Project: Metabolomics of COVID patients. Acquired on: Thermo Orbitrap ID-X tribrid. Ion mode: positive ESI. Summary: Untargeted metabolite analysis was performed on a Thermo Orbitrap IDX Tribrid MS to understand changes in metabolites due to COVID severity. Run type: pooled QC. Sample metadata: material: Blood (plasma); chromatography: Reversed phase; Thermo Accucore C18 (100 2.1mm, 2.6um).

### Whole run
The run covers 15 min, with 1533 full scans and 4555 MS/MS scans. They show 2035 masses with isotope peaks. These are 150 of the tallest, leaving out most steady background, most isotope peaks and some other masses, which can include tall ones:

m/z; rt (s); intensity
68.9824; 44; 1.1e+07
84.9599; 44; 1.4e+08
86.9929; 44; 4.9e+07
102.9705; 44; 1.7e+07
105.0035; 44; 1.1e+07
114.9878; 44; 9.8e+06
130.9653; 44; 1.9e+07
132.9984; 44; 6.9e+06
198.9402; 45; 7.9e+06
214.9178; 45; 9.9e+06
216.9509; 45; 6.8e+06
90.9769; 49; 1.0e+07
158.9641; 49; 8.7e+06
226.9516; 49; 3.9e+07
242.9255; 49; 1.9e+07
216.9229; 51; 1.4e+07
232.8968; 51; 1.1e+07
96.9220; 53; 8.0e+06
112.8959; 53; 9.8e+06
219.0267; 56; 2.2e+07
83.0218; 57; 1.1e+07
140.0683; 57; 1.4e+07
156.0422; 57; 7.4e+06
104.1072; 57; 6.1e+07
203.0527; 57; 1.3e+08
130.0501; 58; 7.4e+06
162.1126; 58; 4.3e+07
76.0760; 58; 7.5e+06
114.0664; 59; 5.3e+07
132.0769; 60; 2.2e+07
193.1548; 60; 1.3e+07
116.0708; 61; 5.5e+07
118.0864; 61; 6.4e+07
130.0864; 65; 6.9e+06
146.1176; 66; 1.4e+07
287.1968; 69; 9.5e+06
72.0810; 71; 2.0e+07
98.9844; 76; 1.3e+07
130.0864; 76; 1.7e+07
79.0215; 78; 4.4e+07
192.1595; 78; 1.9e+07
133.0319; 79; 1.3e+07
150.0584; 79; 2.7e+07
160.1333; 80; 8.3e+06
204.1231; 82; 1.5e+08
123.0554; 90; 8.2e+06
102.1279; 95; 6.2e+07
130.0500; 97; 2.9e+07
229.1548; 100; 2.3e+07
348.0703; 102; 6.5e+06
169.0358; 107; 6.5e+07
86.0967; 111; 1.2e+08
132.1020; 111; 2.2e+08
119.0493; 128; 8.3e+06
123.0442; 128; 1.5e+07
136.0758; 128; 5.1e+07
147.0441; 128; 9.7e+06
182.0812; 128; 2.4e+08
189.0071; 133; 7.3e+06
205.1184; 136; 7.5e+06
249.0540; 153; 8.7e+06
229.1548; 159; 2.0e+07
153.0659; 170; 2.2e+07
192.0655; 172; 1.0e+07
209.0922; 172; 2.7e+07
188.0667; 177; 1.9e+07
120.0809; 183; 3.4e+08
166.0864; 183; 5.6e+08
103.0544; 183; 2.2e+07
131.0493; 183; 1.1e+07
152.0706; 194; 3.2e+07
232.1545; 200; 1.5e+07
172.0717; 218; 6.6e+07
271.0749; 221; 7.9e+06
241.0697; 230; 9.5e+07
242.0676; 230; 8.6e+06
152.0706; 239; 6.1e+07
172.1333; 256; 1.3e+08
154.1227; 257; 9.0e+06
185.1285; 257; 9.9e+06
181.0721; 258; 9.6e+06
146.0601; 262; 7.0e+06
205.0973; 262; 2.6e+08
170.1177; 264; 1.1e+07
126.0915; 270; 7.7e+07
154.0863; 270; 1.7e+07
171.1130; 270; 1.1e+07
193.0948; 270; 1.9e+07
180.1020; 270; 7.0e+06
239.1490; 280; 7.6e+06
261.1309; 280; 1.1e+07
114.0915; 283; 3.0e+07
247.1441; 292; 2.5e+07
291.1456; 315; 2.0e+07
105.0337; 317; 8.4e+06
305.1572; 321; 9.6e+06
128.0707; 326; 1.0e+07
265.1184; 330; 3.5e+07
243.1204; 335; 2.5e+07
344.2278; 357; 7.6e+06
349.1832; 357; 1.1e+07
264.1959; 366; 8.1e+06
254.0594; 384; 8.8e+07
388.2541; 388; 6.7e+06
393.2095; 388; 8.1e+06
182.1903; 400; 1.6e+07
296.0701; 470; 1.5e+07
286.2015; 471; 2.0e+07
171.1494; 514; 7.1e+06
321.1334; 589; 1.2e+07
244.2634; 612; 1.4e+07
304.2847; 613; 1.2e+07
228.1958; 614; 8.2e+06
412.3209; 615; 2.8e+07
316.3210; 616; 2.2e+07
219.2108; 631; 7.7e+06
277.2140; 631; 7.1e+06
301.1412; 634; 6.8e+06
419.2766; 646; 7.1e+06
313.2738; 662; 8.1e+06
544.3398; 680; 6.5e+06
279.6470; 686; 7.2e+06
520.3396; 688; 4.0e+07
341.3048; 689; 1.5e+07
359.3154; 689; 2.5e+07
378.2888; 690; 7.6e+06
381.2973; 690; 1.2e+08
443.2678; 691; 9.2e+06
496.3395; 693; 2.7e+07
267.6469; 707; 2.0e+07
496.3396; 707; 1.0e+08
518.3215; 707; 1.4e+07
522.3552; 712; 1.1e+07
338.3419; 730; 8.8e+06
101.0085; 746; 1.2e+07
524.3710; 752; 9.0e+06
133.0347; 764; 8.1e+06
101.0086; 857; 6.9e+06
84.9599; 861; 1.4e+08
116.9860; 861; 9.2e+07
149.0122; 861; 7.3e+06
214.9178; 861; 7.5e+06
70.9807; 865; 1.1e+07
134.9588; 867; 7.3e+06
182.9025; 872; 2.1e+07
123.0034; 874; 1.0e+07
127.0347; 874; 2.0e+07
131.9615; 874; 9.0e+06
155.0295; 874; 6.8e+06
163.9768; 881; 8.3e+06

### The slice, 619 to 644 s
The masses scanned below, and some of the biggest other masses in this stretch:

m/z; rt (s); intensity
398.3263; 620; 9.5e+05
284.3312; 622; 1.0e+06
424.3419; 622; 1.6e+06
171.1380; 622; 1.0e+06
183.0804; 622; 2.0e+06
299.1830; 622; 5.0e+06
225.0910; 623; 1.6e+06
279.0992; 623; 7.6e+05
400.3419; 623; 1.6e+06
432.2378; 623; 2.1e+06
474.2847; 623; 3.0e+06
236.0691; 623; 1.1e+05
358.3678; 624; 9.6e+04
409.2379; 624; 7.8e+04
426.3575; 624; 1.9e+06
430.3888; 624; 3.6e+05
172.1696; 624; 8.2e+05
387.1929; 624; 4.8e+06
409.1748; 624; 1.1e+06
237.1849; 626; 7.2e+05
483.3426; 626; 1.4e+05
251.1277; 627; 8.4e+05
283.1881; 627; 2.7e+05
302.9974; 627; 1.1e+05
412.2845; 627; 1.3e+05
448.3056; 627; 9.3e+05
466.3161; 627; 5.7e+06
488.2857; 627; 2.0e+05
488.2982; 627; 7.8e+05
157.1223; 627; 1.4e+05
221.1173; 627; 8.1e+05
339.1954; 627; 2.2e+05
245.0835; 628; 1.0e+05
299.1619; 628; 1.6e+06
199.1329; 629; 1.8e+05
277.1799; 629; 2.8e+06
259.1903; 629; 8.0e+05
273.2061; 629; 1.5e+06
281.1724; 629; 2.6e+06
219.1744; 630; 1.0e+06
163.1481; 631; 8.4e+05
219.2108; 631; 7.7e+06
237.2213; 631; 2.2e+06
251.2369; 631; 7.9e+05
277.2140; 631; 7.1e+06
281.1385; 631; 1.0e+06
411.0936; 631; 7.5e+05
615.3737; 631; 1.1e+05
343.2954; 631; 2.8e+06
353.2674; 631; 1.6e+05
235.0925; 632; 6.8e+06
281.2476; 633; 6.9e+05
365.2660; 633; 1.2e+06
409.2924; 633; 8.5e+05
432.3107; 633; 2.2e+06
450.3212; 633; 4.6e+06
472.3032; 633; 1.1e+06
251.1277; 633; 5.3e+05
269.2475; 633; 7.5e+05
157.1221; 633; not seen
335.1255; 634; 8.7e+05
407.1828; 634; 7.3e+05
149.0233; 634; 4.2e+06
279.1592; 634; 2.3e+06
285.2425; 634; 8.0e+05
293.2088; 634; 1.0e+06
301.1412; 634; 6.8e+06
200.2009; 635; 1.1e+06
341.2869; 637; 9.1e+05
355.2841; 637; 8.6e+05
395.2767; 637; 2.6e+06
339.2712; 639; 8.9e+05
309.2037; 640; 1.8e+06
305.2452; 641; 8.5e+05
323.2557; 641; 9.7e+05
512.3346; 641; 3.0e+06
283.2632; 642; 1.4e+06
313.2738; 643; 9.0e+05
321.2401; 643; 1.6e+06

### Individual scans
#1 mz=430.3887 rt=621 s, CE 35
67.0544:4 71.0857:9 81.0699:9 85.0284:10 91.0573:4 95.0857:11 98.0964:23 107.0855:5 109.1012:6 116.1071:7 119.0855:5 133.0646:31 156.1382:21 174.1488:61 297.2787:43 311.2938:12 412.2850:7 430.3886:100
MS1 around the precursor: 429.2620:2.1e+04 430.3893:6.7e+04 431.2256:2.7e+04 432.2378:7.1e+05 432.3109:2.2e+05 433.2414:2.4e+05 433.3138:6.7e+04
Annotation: Candidate ion formulas, none certain: C25H52NO4+ 0.83. Under C25H52NO4+: peaks explained: 311.2938 C20H39O2+, 297.2787 C19H37O2+, 174.1488 C9H20NO2+, 156.1382 C9H18NO+, 133.0646 C9H9O+, 119.0855 C9H11+, 109.1012 C8H13+, 107.0855 C8H11+, 95.0857 C7H11+, 85.0284 C4H5O2+, 81.0699 C6H9+, 71.0857 C5H11+, 67.0544 C5H7+.

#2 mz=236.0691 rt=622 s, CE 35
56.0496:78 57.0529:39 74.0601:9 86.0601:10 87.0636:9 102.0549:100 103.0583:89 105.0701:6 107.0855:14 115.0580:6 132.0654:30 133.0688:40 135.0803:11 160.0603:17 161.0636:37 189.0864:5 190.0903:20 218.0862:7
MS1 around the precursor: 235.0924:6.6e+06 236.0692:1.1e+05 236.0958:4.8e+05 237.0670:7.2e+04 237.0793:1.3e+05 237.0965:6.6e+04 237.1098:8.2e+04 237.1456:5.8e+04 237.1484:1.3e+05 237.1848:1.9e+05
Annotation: By mass alone: 160.0603 C6H10NO4+, 132.0654 C5H10NO3+, 105.0701 C8H9+, 102.0549 C4H8NO2+, 86.0601 C4H8NO+, 74.0601 C3H8NO+, 56.0496 C3H6N+. The spectrum may be mixed.

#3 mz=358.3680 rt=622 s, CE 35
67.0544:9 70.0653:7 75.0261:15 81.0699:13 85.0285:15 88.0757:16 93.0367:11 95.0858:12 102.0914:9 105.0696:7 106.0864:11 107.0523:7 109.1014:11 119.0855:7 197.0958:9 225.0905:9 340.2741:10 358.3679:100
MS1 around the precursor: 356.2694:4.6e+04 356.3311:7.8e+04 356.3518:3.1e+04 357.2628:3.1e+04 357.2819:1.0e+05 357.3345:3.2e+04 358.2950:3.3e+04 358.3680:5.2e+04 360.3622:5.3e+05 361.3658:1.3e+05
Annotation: Tentative composition C22H48NO2+. The call may need more than this one scan.

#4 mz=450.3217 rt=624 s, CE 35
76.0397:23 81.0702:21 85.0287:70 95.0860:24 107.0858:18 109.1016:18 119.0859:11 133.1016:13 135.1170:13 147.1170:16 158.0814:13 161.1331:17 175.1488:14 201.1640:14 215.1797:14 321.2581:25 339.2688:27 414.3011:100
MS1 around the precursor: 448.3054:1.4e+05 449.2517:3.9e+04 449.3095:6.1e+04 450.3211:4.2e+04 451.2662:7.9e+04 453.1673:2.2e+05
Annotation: Tentatively Glycohyodeoxycholic acid, CC(CCC(=O)NCC(=O)O)C1CCC2C3CC(O)C4CC(O)CCC4(C)C3CCC12C or a related isomer (C26H43NO5, [M+H]+).
Assigned peaks:
- 76.0397 = C2H6NO2+
- 81.0702 = C6H9+
- 85.0287 = C4H5O2+
- 95.0860 = C7H11+
- 107.0858 = C8H11+
- 109.1016 = C8H13+
- 119.0859 = C9H11+
- 133.1016 = C10H13+
- 135.1170 = C10H15+
- 147.1170 = C11H15+
- 158.0814 = C7H12NO3+
- 161.1331 = C12H17+
- 175.1488 = C13H19+
- 201.1640 = C15H21+
- 215.1797 = C16H23+
- 321.2581 = C24H33+
- 339.2688 = C24H35O+
- 414.3011 = C26H40NO3+ loss of 2 H2O

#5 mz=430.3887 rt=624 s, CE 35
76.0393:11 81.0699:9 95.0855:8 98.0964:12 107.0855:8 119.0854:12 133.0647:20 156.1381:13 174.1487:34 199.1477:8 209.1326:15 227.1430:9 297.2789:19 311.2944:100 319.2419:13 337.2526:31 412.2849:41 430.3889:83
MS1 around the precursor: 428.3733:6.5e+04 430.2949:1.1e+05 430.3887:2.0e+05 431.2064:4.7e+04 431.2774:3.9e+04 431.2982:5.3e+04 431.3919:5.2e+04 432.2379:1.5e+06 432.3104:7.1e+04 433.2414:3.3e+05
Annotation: By mass alone: 174.1487 C9H20NO2+, 156.1381 C9H18NO+, 119.0854 C9H11+, 107.0855 C8H11+, 98.0964 C6H12N+, 95.0855 C7H11+, 81.0699 C6H9+, 76.0393 C2H6NO2+.

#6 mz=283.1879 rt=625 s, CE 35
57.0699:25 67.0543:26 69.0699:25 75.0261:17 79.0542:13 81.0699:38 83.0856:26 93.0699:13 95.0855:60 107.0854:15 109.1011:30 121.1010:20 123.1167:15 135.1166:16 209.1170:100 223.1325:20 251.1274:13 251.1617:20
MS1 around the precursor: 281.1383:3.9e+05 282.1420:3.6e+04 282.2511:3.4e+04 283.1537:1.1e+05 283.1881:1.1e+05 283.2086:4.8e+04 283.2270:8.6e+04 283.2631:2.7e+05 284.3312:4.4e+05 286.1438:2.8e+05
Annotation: By mass alone: 83.0856 C6H11+, 81.0699 C6H9+, 79.0542 C6H7+, 69.0699 C5H9+, 67.0543 C5H7+, 57.0699 C4H9+. The spectrum may be mixed.

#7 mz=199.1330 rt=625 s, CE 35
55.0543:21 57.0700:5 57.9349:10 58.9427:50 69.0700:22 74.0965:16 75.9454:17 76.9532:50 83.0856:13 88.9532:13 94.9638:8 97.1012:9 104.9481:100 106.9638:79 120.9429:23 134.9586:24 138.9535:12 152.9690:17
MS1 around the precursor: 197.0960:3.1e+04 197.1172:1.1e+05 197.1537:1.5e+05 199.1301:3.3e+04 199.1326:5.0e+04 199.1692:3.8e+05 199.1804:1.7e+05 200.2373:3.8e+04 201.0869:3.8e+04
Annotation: Tentative composition C11H19O3+. The call may need more than this one scan. Much of the strong signal is not assigned to this ion. The spectrum may be mixed.

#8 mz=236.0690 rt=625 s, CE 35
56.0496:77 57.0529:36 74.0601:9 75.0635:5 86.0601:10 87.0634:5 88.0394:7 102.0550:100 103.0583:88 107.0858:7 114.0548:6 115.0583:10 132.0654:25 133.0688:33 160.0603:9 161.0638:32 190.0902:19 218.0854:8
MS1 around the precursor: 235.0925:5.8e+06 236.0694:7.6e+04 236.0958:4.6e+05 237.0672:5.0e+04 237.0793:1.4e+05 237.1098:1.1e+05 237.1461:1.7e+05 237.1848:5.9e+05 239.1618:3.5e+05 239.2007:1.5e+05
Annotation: By mass alone: 160.0603 C6H10NO4+, 132.0654 C5H10NO3+, 114.0548 C5H8NO2+, 102.0550 C4H8NO2+, 88.0394 C3H6NO2+, 86.0601 C4H8NO+, 74.0601 C3H8NO+, 56.0496 C3H6N+. The spectrum may be mixed.

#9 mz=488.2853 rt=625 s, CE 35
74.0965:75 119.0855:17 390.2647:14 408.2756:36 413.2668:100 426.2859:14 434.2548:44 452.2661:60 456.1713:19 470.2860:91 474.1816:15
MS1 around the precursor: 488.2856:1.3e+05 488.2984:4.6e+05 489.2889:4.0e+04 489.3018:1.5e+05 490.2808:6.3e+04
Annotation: Neutral losses: 3 H2O to 434.2548. By mass alone: 119.0855 C9H11+, 74.0965 C4H12N+. The spectrum may be mixed.

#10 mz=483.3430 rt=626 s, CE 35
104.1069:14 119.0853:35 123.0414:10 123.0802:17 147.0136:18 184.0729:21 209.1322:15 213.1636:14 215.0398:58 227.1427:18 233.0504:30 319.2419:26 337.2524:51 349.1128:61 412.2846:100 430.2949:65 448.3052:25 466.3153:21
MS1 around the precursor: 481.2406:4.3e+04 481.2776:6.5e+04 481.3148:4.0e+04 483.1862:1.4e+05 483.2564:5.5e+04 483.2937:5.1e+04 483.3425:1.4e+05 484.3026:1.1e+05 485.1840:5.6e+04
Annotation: Tentatively glycocholic acid, CC(CCC(=O)NCC(=O)O)C1CCC2C3C(O)CC4CC(O)CCC4(C)C3CC(O)C12C (C26H43NO6, [M+NH4]+). Class: Steroids and steroid derivatives. The spectrum may be mixed.
Chance of each structure for C26H43NO6 [M+NH4]+:
- glycocholic acid, CC(CCC(=O)NCC(=O)O)C1CCC2C3C(O)CC4CC(O)CCC4(C)C3CC(O)C12C (0.69)
- CC(CCC(=O)NCC(=O)O)C1CCC2C3(O)CCC4CC(O)CCC4(C)C3CC(O)C12C (0.09)
- none of these (0.22)
Assigned peaks:
- 104.1069 = C5H14NO+
- 119.0853 = C9H11+
- 123.0802 = C8H11O+
- 209.1322 = C16H17+
- 213.1636 = C16H21+
- 227.1427 = C16H19O+
- 319.2419 = C24H31+
- 337.2524 = C24H33O+
- 412.2846 = C26H38NO3+
- 430.2949 = C26H40NO4+ loss of 2 H2O + NH3
- 448.3052 = C26H42NO5+ loss of H2O + NH3
- 466.3153 = C26H44NO6+ loss of NH3

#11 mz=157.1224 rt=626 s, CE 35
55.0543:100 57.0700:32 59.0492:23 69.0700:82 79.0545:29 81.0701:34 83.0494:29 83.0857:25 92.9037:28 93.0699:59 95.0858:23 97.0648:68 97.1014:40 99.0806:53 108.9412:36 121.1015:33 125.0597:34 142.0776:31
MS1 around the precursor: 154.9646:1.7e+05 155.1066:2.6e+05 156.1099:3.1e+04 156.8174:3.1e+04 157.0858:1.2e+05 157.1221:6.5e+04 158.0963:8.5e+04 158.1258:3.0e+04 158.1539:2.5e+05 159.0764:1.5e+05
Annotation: Neutral losses: 2 H2O to 121.1015, C2H4O2 to 97.1014. By mass alone: 99.0806 C6H11O+, 97.1014 C7H13+, 97.0648 C6H9O+, 95.0858 C7H11+, 83.0857 C6H11+, 83.0494 C5H7O+, 81.0701 C6H9+, 69.0700 C5H9+, 59.0492 C3H7O+, 57.0700 C4H9+, 55.0543 C4H7+. The spectrum may be mixed.

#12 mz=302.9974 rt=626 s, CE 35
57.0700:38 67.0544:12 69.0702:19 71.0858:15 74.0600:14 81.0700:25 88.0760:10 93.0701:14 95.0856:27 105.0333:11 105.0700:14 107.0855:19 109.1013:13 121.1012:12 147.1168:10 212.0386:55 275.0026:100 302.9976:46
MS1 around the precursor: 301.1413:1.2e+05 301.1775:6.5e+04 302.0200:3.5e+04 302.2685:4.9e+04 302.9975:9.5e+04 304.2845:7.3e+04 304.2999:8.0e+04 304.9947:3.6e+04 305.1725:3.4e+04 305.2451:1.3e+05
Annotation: Neutral losses: CO to 275.0026. By mass alone: 95.0856 C7H11+, 93.0701 C7H9+, 88.0760 C4H10NO+, 81.0700 C6H9+, 74.0600 C3H8NO+, 71.0858 C5H11+, 69.0702 C5H9+, 67.0544 C5H7+, 57.0700 C4H9+.

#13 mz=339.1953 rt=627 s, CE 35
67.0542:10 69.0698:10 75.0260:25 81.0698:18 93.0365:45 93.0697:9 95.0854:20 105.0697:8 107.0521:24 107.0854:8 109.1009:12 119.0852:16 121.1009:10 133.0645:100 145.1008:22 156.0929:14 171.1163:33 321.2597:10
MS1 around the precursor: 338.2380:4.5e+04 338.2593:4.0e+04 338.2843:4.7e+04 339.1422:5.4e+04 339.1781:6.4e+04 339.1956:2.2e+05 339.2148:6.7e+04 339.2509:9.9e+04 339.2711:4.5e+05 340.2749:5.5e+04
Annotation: By mass alone: 133.0645 C9H9O+, 121.1009 C9H13+, 119.0852 C9H11+, 109.1009 C8H13+, 107.0854 C8H11+, 105.0697 C8H9+, 95.0854 C7H11+, 93.0697 C7H9+, 81.0698 C6H9+, 69.0698 C5H9+, 67.0542 C5H7+. The spectrum may be mixed.

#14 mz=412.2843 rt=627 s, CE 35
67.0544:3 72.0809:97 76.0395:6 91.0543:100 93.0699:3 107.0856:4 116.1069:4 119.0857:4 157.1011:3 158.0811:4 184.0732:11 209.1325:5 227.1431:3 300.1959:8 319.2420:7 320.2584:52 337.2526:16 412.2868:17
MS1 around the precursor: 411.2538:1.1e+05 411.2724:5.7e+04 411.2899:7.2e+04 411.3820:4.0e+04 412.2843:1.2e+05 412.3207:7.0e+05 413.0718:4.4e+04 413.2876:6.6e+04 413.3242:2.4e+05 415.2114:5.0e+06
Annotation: Tentative composition C26H38NO3+. The spectrum may be mixed.
Chance of each structure for C26H37NO3 [M+H]+:
- C=C1CCCC2(C)CC3OC(=O)C(CN(CC)CC(C)(O)c4ccccc4)C3CC12 (0.16)
- Fesoterodine, CC(C)C(=O)Oc1ccc(CO)cc1C(CCN(C(C)C)C(C)C)c1ccccc1 (0.11)
- none of these (0.73)
Assigned peaks:
- 72.0809 = C4H10N+
- 76.0395 = C2H6NO2+
- 91.0543 = C7H7+
- 116.1069 = C6H14NO+
- 119.0857 = C9H11+
- 209.1325 = C16H17+
- 300.1959 = C19H26NO2+
- 319.2420 = C24H31+ loss of C2H7NO3
- 320.2584 = C20H34NO2+ loss of C6H4O
- 337.2526 = C24H33O+ loss of C2H5NO2
- 412.2868 = precursor

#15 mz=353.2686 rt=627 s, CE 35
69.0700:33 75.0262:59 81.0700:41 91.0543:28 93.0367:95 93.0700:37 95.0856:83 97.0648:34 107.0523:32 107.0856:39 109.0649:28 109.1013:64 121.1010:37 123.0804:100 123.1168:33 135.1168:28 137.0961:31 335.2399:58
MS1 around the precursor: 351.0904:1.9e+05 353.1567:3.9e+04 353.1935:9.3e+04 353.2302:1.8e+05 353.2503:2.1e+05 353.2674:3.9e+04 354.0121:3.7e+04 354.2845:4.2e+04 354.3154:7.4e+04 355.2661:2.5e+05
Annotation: Likely formula C21H36O4 ([M+H]+, ion C21H37O4+).
Chance of each structure for C21H36O4 [M+H]+:
- CCC=CC(CC)CC(C)=CC1(CC)CC(CC)C(CC(=O)O)OO1 (0.06)
- Sterebin L, COCC=C(C)C=CC1C(C)(O)C(O)C(O)C2C(C)(C)CCCC21C (0.04)
- none of these (0.90)
Assigned peaks:
- 69.0700 = C5H9+
- 81.0700 = C6H9+
- 91.0543 = C7H7+
- 93.0700 = C7H9+
- 95.0856 = C7H11+
- 97.0648 = C6H9O+
- 107.0856 = C8H11+
- 109.0649 = C7H9O+
- 109.1013 = C8H13+
- 121.1010 = C9H13+
- 123.0804 = C8H11O+
- 123.1168 = C9H15+
- 135.1168 = C10H15+
- 137.0961 = C9H13O+

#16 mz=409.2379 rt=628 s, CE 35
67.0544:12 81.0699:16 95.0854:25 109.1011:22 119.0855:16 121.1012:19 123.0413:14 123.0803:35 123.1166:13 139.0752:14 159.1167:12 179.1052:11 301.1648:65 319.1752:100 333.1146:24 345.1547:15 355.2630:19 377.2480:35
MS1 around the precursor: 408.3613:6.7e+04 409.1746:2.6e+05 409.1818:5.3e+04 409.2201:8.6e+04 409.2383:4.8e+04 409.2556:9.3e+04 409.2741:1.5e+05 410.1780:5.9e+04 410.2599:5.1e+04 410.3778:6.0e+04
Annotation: By mass alone: 159.1167 C12H15+, 123.1166 C9H15+, 123.0803 C8H11O+, 121.1012 C9H13+, 119.0855 C9H11+, 109.1011 C8H13+, 95.0854 C7H11+, 81.0699 C6H9+, 67.0544 C5H7+. The spectrum may be mixed.

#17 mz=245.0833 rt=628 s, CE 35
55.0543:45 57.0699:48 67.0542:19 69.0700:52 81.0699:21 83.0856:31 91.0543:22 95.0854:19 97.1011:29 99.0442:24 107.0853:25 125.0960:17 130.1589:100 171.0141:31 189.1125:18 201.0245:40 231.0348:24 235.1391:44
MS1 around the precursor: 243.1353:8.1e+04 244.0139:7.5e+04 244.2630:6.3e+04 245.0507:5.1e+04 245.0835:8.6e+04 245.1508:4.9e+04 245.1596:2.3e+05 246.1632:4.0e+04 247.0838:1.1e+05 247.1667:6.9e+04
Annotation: By mass alone: 125.0960 C8H13O+, 107.0853 C8H11+, 99.0442 C5H7O2+, 97.1011 C7H13+, 95.0854 C7H11+, 91.0543 C7H7+, 83.0856 C6H11+, 81.0699 C6H9+, 69.0700 C5H9+, 67.0542 C5H7+, 57.0699 C4H9+, 55.0543 C4H7+. The spectrum may be mixed.

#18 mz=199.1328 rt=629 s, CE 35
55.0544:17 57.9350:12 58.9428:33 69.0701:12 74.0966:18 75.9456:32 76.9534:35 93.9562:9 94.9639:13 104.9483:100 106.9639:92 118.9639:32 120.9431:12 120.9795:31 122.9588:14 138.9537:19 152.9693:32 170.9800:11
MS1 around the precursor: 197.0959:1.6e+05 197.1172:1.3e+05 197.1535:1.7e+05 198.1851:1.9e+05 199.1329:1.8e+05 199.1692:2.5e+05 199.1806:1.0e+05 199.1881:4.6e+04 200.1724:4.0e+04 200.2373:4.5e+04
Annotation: Tentative composition C11H19O3+. The call may need more than this one scan. Much of the strong signal is not assigned to this ion. The spectrum may be mixed.

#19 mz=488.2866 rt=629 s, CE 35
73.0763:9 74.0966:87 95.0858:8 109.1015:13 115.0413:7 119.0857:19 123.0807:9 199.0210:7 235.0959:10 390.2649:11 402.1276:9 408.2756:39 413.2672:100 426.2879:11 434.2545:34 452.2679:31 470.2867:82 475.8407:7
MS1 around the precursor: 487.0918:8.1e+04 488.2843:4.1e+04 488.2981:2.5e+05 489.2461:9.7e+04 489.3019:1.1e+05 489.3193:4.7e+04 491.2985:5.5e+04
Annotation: Neutral losses: 3 H2O to 434.2545. By mass alone: 123.0807 C8H11O+, 119.0857 C9H11+, 109.1015 C8H13+, 95.0858 C7H11+, 74.0966 C4H12N+, 73.0763 C3H9N2+. The spectrum may be mixed.

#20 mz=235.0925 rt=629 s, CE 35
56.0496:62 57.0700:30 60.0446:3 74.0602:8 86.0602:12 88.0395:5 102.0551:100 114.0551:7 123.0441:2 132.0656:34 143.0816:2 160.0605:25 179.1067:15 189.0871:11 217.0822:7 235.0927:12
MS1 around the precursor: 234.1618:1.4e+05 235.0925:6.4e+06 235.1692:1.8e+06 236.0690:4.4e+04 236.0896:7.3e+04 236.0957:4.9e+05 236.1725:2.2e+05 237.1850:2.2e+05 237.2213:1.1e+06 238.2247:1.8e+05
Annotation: Tentatively Ethylenediaminetriacetic acid, O=C(O)CNCCN(CC(=O)O)CC(=O)O (C8H14N2O6, [M+H]+).
Chance of each structure for C8H14N2O6 [M+H]+:
- Ethylenediaminetriacetic acid, O=C(O)CNCCN(CC(=O)O)CC(=O)O (0.70)
- none of these (0.30)
Assigned peaks:
- 56.0496 = C3H6N+
- 57.0700 = C4H9+
- 74.0602 = C3H8NO+
- 86.0602 = C4H8NO+
- 88.0395 = C3H6NO2+
- 102.0551 = C4H8NO2+
- 114.0551 = C5H8NO2+
- 132.0656 = C5H10NO3+
- 160.0605 = C6H10NO4+ loss of C2H5NO2
- 189.0871 = C7H13N2O4+ loss of CH2O2
- 217.0822 = C8H13N2O5+ loss of H2O
- 235.0927 = precursor

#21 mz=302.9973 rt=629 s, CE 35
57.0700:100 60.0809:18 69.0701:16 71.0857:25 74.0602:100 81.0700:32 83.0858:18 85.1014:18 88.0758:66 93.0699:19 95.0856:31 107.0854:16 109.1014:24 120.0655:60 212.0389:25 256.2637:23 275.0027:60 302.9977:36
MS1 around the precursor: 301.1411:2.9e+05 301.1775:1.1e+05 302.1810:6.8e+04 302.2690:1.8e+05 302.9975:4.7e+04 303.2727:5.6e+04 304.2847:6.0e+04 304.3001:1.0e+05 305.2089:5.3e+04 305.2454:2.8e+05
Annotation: Neutral losses: CO to 275.0027. By mass alone: 95.0856 C7H11+, 93.0699 C7H9+, 88.0758 C4H10NO+, 85.1014 C6H13+, 83.0858 C6H11+, 81.0700 C6H9+, 74.0602 C3H8NO+, 71.0857 C5H11+, 69.0701 C5H9+, 60.0809 C3H10N+, 57.0700 C4H9+. The spectrum may be mixed.

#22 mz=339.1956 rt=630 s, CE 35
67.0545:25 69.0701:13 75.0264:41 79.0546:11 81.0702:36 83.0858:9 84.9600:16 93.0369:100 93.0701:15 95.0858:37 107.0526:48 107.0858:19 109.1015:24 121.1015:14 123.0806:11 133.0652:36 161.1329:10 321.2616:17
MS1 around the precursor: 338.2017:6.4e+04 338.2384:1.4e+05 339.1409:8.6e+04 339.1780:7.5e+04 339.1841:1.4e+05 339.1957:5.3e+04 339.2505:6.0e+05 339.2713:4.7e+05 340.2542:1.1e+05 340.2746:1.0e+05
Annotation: Tentative composition C22H27O3+. The call may need more than this one scan. The spectrum may be mixed.
Assigned peaks:
- 67.0545 = C5H7+
- 69.0701 = C5H9+
- 79.0546 = C6H7+
- 81.0702 = C6H9+
- 83.0858 = C6H11+
- 93.0701 = C7H9+
- 95.0858 = C7H11+
- 107.0858 = C8H11+
- 109.1015 = C8H13+
- 121.1015 = C9H13+
- 123.0806 = C8H11O+
- 133.0652 = C9H9O+
- 161.1329 = C12H17+

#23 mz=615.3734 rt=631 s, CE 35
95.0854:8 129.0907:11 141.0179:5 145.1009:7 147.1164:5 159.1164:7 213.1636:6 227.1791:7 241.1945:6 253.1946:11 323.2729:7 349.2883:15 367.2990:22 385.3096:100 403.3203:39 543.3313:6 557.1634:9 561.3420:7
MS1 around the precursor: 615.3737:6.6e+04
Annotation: Likely formula C32H54O11 ([M+H]+, ion C32H55O11+). Class: Steroids and steroid derivatives.
Assigned peaks:
- 95.0854 = C7H11+
- 129.0907 = C7H13O2+
- 141.0179 = C6H5O4+
- 145.1009 = C11H13+
- 147.1164 = C11H15+
- 159.1164 = C12H15+
- 213.1636 = C16H21+
- 227.1791 = C17H23+
- 241.1945 = C18H25+
- 253.1946 = C19H25+
- 323.2729 = C24H35+
- 385.3096 = C26H41O2+
- 403.3203 = C26H43O3+
- 543.3313 = C32H47O7+
- 561.3420 = C32H49O8+ loss of 3 H2O

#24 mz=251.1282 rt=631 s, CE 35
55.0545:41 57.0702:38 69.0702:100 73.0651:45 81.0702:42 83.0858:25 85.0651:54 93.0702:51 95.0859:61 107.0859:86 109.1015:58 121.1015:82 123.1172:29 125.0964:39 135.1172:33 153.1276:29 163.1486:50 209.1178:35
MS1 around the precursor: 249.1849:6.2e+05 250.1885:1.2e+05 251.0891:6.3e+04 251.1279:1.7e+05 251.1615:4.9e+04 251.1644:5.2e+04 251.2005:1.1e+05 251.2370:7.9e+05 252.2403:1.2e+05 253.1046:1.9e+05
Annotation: Neutral losses: C2H2O to 209.1178. By mass alone: 163.1486 C12H19+, 153.1276 C10H17O+, 135.1172 C10H15+, 125.0964 C8H13O+, 123.1172 C9H15+, 121.1015 C9H13+, 109.1015 C8H13+, 107.0859 C8H11+, 95.0859 C7H11+, 93.0702 C7H9+, 85.0651 C5H9O+, 83.0858 C6H11+, 81.0702 C6H9+, 73.0651 C4H9O+, 69.0702 C5H9+, 57.0702 C4H9+, 55.0545 C4H7+. The spectrum may be mixed.

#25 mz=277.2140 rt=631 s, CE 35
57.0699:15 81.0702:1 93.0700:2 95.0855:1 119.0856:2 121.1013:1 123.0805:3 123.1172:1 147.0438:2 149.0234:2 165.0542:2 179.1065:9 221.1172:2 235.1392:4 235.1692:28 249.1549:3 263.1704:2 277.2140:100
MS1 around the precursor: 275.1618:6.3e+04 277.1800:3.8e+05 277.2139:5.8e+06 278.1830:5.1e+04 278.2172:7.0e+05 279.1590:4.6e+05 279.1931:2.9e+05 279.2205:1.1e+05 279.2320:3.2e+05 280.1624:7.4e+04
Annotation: By mass alone: 95.0855 C7H11+, 57.0699 C4H9+.

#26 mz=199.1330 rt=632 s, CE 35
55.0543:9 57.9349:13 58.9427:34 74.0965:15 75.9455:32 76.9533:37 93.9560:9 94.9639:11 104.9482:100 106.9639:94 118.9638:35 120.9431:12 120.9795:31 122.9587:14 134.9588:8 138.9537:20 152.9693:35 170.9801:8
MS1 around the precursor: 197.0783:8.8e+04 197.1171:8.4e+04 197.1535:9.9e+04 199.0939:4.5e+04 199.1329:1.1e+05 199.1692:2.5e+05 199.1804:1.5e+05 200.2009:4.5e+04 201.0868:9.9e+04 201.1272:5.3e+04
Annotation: Tentative composition C11H19O3+. The call may need more than this one scan. Much of the strong signal is not assigned to this ion. The spectrum may be mixed.

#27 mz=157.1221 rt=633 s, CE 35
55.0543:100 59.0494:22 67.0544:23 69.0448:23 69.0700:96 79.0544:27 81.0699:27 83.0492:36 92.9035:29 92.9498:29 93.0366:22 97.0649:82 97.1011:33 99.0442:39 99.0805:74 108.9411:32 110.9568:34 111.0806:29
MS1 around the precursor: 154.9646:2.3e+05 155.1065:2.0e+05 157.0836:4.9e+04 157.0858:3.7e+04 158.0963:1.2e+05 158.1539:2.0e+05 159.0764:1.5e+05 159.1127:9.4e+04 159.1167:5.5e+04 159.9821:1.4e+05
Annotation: Likely formula C9H16O2 ([M+H]+, ion C9H17O2+).
Assigned peaks:
- 55.0543 = C4H7+
- 59.0494 = C3H7O+ loss of C6H10O
- 67.0544 = C5H7+ loss of C4H10O2
- 69.0700 = C5H9+ loss of C4H8O2
- 79.0544 = C6H7+
- 81.0699 = C6H9+ loss of C3H8O2
- 83.0492 = C5H7O+ loss of C4H10O
- 97.0649 = C6H9O+ loss of C3H8O
- 97.1011 = C7H13+ loss of C2H4O2
- 99.0442 = C5H7O2+ loss of C4H10
- 99.0805 = C6H11O+ loss of C3H6O
- 111.0806 = C7H11O+ loss of C2H6O

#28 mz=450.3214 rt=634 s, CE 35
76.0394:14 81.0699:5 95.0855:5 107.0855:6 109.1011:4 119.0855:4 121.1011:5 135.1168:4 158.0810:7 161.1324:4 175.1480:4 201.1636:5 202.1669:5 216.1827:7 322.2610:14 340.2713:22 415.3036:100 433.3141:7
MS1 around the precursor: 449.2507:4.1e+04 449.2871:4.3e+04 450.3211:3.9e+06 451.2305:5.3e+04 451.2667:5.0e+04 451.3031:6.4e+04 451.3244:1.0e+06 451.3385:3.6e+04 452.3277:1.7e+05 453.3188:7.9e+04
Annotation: Ion formula C26H44NO5+; adduct and structure open. Much of the strong signal is not assigned to this ion.

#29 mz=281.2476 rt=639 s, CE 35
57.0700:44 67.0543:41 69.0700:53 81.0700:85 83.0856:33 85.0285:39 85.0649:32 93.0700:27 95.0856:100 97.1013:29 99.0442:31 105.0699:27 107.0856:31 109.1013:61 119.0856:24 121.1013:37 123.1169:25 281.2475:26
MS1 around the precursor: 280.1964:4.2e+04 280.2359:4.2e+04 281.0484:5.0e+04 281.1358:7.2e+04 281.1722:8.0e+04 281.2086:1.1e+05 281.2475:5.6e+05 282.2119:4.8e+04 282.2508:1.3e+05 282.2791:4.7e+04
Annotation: Ion formula C18H33O2+; adduct and structure open.
Chance of each structure for C18H32O2 [M+H]+:
- octadec-9-ene-2,5-dione, CCCCCCCCC=CCCCC(=O)CCC(C)=O (0.06)
- none of these (0.94)
Assigned peaks:
- 57.0700 = C4H9+
- 67.0543 = C5H7+
- 69.0700 = C5H9+
- 81.0700 = C6H9+
- 83.0856 = C6H11+
- 85.0285 = C4H5O2+
- 85.0649 = C5H9O+
- 93.0700 = C7H9+
- 95.0856 = C7H11+
- 97.1013 = C7H13+
- 99.0442 = C5H7O2+
- 105.0699 = C8H9+
- 107.0856 = C8H11+
- 109.1013 = C8H13+
- 119.0856 = C9H11+
- 121.1013 = C9H13+
- 123.1169 = C9H15+
- 281.2475 = precursor

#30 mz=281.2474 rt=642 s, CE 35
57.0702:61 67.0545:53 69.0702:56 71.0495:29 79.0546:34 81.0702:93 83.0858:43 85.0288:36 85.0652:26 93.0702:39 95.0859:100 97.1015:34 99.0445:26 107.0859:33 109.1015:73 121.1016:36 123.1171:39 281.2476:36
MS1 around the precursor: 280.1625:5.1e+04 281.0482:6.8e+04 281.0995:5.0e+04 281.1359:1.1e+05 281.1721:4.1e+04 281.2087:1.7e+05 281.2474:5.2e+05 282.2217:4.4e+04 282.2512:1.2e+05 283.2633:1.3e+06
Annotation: Ion formula C18H33O2+; adduct and structure open.
Assigned peaks:
- 57.0702 = C4H9+
- 67.0545 = C5H7+
- 69.0702 = C5H9+
- 71.0495 = C4H7O+
- 79.0546 = C6H7+
- 81.0702 = C6H9+
- 83.0858 = C6H11+
- 85.0288 = C4H5O2+
- 85.0652 = C5H9O+
- 93.0702 = C7H9+
- 95.0859 = C7H11+
- 97.1015 = C7H13+
- 99.0445 = C5H7O2+
- 107.0859 = C8H11+
- 109.1015 = C8H13+
- 121.1016 = C9H13+
- 123.1171 = C9H15+
- 281.2476 = precursor

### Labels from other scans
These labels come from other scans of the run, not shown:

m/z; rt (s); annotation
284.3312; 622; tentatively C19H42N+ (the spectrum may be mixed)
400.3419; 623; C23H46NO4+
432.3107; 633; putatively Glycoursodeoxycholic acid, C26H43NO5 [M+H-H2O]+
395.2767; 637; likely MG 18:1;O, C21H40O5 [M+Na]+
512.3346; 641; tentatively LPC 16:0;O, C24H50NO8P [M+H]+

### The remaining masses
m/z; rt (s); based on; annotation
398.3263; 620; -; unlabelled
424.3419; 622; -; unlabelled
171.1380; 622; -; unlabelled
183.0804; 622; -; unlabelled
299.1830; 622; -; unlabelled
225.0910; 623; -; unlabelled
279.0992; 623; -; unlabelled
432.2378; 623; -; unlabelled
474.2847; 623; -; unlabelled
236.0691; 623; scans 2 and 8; unlabelled
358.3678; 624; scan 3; tentatively C22H48NO2+
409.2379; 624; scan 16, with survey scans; probably an isotope peak of 407.2403
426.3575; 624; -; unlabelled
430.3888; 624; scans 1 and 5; unlabelled
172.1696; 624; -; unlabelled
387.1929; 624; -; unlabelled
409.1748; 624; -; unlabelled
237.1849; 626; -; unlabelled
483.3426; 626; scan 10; tentatively glycocholic acid, C26H43NO6 [M+NH4]+ (the spectrum may be mixed)
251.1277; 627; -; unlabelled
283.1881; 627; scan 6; unlabelled
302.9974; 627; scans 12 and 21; unlabelled
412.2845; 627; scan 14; tentatively C26H38NO3+ (the spectrum may be mixed)
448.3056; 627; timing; probably [M+H-H2O]+ of the molecule that gives 483.3426 (tentatively glycocholic acid)
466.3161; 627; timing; probably [M+H]+ of the molecule that gives 483.3426 (tentatively glycocholic acid)
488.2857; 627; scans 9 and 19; unlabelled
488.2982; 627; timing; probably [M+Na]+ of the molecule that gives 483.3426 (tentatively glycocholic acid)
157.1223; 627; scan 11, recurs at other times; unlabelled (perhaps background, or a peak's tail)
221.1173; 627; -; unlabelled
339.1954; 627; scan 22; tentatively C22H27O3+ (the spectrum may be mixed)
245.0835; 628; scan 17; unlabelled
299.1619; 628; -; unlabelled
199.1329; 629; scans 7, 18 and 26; tentatively C11H19O3+ (the spectrum may be mixed)
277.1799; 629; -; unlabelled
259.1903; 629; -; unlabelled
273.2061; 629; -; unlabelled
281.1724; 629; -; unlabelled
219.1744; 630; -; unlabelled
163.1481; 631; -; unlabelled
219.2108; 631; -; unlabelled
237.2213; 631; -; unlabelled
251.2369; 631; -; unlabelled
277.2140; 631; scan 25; unlabelled
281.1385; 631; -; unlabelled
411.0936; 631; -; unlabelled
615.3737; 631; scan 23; probably C32H54O11 [M+H]+
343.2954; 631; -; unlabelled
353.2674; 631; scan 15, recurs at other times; probably C21H36O4 [M+H]+ (perhaps background, or a peak's tail)
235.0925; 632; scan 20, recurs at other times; tentatively Ethylenediaminetriacetic acid, C8H14N2O6 [M+H]+ (perhaps background, or a peak's tail)
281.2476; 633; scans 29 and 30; C18H33O2+
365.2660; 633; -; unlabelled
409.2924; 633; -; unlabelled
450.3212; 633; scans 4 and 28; tentatively Glycohyodeoxycholic acid or an isomer, C26H43NO5 [M+H]+
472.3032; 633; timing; probably [M+Na]+ of the molecule that gives 432.3107 (putatively Glycoursodeoxycholic acid)
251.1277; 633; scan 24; unlabelled
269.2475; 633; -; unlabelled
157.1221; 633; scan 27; probably C9H16O2 [M+H]+ (not in the survey scan, so doubtful)
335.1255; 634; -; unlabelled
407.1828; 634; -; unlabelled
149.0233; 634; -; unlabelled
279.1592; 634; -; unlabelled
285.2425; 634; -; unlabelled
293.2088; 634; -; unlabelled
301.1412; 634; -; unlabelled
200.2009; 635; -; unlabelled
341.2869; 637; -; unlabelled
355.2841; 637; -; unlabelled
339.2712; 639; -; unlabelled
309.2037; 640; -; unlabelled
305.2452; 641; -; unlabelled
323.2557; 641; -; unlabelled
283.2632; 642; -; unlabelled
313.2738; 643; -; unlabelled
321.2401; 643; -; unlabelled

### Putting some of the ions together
- At 626 s, 4 masses probably come from one molecule, tentatively glycocholic acid (C26H43NO6): 483.3426 [M+NH4]+, 466.3161 [M+H]+, 488.2982 [M+Na]+ and 448.3056 [M+H-H2O]+.
- At 633 s, 2 masses probably come from one molecule, putatively Glycoursodeoxycholic acid (C26H43NO5): 432.3107 [M+H-H2O]+ and 472.3032 [M+Na]+.